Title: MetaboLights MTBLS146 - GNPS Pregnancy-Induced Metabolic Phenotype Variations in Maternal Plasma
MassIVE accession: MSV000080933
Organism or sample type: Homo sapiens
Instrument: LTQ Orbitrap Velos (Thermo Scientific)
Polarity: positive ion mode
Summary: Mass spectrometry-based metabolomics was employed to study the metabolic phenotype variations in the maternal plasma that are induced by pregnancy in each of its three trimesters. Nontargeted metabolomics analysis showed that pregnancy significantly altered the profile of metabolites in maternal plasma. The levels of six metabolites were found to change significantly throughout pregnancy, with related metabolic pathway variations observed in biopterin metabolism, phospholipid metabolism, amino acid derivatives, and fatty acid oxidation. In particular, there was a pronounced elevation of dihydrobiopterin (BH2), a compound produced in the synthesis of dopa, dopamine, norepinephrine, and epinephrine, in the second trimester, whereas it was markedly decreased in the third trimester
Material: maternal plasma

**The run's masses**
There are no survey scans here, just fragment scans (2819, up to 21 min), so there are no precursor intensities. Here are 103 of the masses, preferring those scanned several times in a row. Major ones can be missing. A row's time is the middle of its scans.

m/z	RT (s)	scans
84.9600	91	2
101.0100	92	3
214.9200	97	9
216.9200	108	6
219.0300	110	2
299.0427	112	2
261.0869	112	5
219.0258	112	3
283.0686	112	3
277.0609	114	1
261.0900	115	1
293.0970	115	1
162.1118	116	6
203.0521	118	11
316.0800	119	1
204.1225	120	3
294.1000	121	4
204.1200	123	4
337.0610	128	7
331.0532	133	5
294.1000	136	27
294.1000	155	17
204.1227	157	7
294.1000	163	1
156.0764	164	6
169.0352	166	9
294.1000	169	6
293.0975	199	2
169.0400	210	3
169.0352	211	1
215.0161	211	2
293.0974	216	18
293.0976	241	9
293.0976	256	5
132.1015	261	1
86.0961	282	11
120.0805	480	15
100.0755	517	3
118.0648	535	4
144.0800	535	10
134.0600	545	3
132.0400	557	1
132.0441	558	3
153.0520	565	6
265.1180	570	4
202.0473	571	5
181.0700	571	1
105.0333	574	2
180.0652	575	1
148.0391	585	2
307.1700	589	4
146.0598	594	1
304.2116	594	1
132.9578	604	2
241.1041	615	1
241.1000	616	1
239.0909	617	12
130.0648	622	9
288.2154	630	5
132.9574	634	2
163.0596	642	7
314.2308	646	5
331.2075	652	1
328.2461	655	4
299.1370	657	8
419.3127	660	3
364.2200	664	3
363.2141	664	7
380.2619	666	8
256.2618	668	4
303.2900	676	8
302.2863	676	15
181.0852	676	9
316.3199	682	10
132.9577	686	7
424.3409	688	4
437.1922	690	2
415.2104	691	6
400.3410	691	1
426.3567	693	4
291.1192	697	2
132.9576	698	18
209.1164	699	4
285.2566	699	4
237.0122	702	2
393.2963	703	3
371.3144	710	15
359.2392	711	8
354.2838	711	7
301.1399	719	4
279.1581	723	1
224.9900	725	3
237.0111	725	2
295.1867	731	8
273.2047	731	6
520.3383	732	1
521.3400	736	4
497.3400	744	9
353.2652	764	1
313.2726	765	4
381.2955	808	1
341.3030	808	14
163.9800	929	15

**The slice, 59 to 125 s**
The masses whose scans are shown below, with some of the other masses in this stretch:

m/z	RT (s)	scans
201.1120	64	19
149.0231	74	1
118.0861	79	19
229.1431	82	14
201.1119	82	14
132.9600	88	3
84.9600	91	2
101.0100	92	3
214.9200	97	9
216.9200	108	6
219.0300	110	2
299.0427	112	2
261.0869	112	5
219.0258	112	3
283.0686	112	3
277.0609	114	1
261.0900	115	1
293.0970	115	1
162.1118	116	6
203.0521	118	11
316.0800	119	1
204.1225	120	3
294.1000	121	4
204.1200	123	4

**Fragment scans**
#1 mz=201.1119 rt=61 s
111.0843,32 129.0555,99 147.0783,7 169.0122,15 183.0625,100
Best ion formula, uncertain: C10H17O4+. This scan alone may not settle the call. Much of the strong signal is not assigned to this ion.

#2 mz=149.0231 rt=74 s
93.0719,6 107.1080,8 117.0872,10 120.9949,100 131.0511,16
Best ion formula, uncertain: C8H5O3+. This scan alone may not settle the call. Much of the strong signal is not assigned to this ion.

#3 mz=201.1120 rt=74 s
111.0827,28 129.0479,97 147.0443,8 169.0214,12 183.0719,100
Best ion formula, uncertain: C10H17O4+. This scan alone may not settle the call. Much of the strong signal is not assigned to this ion.

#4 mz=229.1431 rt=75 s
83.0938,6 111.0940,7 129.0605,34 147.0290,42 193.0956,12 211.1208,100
Best ion formula, uncertain: C12H21O4+. This scan alone may not settle the call. Much of the strong signal is not assigned to this ion.

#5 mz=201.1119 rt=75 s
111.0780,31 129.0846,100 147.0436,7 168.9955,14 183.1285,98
Best ion formula, uncertain: C10H17O4+. This scan alone may not settle the call. Much of the strong signal is not assigned to this ion.

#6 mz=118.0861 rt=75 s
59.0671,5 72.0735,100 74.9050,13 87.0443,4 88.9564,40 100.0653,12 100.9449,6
Best ion formula, uncertain: C5H12NO2+. Much of the strong signal is not assigned to this ion.

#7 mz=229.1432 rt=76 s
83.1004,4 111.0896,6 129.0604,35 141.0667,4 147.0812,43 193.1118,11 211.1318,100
Ion C12H21O4+, likely [M+H]+ of C12H20O4; structure open. Estimated probability 0.78.
Annotated peaks: 211.1318 = C12H19O3+ loss of H2O; 147.0812 = C10H11O+

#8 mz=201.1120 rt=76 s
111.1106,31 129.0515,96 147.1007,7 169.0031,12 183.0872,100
Best ion formula, uncertain: C10H17O4+. This scan alone may not settle the call. Much of the strong signal is not assigned to this ion.

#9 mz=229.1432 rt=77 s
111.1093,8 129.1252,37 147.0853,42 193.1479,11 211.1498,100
Best ion formula, uncertain: C12H21O4+. This scan alone may not settle the call. Much of the strong signal is not assigned to this ion.

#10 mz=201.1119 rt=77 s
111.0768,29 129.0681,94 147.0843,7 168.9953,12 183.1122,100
Best ion formula, uncertain: C10H17O4+. This scan alone may not settle the call. Much of the strong signal is not assigned to this ion.

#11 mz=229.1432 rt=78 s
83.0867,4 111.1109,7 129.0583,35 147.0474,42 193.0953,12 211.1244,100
Best ion formula, uncertain: C12H21O4+. This scan alone may not settle the call. Much of the strong signal is not assigned to this ion.

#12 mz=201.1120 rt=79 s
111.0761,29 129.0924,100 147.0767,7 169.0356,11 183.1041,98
Best ion formula, uncertain: C10H17O4+. This scan alone may not settle the call.

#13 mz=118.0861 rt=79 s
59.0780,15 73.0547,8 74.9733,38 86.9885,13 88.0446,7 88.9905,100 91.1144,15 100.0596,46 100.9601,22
Best ion formula, uncertain: C5H12NO2+. Much of the strong signal is not assigned to this ion.

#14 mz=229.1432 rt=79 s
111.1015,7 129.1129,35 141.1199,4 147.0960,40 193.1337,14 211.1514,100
Best ion formula, uncertain: C12H21O4+. This scan alone may not settle the call. Much of the strong signal is not assigned to this ion.

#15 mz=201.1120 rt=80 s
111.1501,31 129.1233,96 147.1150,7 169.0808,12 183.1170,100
Best ion formula, uncertain: C10H17O4+. This scan alone may not settle the call. Much of the strong signal is not assigned to this ion.

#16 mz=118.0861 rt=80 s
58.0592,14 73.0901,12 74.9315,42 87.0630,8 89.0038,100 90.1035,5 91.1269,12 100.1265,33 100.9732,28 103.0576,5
Best ion formula, uncertain: C5H12NO2+. This scan alone may not settle the call. Much of the strong signal is not assigned to this ion.

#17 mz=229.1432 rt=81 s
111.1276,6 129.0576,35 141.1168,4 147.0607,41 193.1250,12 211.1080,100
The ion is C12H21O4+. This scan alone may not settle the call. Much of the strong signal is not assigned to this ion.

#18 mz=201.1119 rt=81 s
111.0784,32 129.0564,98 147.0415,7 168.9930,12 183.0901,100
Best ion formula, uncertain: C10H17O4+. This scan alone may not settle the call. Much of the strong signal is not assigned to this ion.

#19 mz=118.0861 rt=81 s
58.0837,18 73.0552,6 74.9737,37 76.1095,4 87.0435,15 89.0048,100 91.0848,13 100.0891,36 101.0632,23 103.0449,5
Best ion formula, uncertain: C5H12NO2+. Much of the strong signal is not assigned to this ion.

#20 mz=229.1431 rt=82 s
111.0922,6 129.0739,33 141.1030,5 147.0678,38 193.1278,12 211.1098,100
Best ion formula, uncertain: C12H21O4+. This scan alone may not settle the call. Much of the strong signal is not assigned to this ion.

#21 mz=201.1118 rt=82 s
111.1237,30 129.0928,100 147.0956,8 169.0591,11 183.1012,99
Best ion formula, uncertain: C10H17O4+. This scan alone may not settle the call. Much of the strong signal is not assigned to this ion.

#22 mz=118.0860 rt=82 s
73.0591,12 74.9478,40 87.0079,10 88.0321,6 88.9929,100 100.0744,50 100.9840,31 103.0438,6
Best ion formula, uncertain: C5H12NO2+. Much of the strong signal is not assigned to this ion.

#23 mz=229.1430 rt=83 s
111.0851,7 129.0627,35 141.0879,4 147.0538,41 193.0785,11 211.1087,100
The ion is C12H21O4+. This scan alone may not settle the call. Much of the strong signal is not assigned to this ion.

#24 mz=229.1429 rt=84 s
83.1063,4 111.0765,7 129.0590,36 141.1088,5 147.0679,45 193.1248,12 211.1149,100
The ion is C12H21O4+. This scan alone may not settle the call. Much of the strong signal is not assigned to this ion.

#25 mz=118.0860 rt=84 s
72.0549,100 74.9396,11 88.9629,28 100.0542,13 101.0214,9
Best ion formula, uncertain: C5H12NO2+. Much of the strong signal is not assigned to this ion.

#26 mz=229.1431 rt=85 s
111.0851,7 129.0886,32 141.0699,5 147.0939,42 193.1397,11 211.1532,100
Best ion formula, uncertain: C12H21O4+. This scan alone may not settle the call. Much of the strong signal is not assigned to this ion.

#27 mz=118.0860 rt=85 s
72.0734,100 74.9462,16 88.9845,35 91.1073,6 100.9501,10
Best ion formula, uncertain: C5H12NO2+. This scan alone may not settle the call. Much of the strong signal is not assigned to this ion.

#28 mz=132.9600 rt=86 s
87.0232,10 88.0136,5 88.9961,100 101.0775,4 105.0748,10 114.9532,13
Likely inorganic or metal-containing ion. This scan alone may not settle the call. Estimated probability 0.78.

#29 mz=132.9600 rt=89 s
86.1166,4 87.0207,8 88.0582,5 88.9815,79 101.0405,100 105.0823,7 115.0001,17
Likely inorganic or metal-containing ion. This scan alone may not settle the call. Estimated probability 0.78.

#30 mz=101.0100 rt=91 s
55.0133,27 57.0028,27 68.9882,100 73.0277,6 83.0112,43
Likely inorganic or metal-containing ion. This scan alone may not settle the call. Estimated probability 0.78.

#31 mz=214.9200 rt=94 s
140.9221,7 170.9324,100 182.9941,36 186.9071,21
Likely inorganic or metal-containing ion. Estimated probability 0.65.

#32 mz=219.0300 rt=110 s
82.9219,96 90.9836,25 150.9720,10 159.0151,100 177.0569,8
Likely inorganic or metal-containing ion. This scan alone may not settle the call. Estimated probability 0.78.

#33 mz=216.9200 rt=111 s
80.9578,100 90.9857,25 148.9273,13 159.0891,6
Likely inorganic or metal-containing ion. This scan alone may not settle the call. Estimated probability 0.78.

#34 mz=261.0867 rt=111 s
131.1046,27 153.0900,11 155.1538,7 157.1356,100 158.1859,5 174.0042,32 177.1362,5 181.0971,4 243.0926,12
The ion is C8H18N2NaO4S+. This scan alone may not settle the call. Much of the strong signal is not assigned to this ion.

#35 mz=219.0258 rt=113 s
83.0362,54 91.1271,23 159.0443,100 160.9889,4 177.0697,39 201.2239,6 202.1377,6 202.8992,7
Likely inorganic or metal-containing ion. This scan alone may not settle the call. Estimated probability 0.77.

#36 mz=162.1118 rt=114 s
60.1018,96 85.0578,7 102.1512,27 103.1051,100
Best ion formula, uncertain: C7H16NO3+. This scan alone may not settle the call. Much of the strong signal is not assigned to this ion.

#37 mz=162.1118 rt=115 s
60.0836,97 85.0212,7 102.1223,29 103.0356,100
Best ion formula, uncertain: C7H16NO3+. This scan alone may not settle the call. Much of the strong signal is not assigned to this ion.

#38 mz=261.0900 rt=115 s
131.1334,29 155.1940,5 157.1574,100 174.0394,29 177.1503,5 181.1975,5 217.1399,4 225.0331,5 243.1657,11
Best ion formula, uncertain: C8H18N2NaO4S+. This scan alone may not settle the call. Much of the strong signal is not assigned to this ion.

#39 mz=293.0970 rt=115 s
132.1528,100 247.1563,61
The ion is C10H17N2O8+. This scan alone may not settle the call. Much of the strong signal is not assigned to this ion.

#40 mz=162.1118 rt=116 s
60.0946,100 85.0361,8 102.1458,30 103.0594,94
Best ion formula, uncertain: C7H16NO3+. This scan alone may not settle the call. Much of the strong signal is not assigned to this ion.

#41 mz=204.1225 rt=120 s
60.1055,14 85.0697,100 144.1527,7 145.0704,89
The ion is C9H18NO4+. This scan alone may not settle the call. Much of the strong signal is not assigned to this ion.

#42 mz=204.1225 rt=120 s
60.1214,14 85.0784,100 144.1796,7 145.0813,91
The ion is C9H18NO4+. This scan alone may not settle the call. Much of the strong signal is not assigned to this ion.

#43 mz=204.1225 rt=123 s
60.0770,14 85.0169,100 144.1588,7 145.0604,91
The ion is C9H18NO4+. This scan alone may not settle the call. Much of the strong signal is not assigned to this ion.

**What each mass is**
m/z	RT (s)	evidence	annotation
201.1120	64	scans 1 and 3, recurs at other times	tentatively C10H17O4+ (the spectrum may be mixed) (perhaps background, or a peak's tail)
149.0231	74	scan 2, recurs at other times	tentatively C8H5O3+ (the spectrum may be mixed) (perhaps background, or a peak's tail)
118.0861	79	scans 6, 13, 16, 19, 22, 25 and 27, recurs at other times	tentatively C5H12NO2+ (the spectrum may be mixed) (perhaps background, or a peak's tail)
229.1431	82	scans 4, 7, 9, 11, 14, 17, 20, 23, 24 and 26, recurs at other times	probably C12H20O4 [M+H]+ (perhaps background, or a peak's tail)
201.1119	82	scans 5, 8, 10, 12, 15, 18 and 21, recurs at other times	tentatively C10H17O4+ (the spectrum may be mixed) (perhaps background, or a peak's tail)
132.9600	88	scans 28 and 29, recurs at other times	probably an inorganic or metal-containing ion (perhaps background, or a peak's tail)
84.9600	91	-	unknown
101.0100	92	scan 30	probably an inorganic or metal-containing ion
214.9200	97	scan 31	probably an inorganic or metal-containing ion
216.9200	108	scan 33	probably an inorganic or metal-containing ion
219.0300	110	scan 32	probably an inorganic or metal-containing ion
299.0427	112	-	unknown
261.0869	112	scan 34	probably C8H18N2NaO4S+ (the spectrum may be mixed)
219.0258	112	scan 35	probably an inorganic or metal-containing ion
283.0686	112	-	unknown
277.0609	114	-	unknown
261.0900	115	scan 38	tentatively C8H18N2NaO4S+ (the spectrum may be mixed)
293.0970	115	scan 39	probably C10H17N2O8+ (the spectrum may be mixed)
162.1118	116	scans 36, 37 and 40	tentatively C7H16NO3+ (the spectrum may be mixed)
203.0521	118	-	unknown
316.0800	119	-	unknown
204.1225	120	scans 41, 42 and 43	probably C9H18NO4+ (the spectrum may be mixed)
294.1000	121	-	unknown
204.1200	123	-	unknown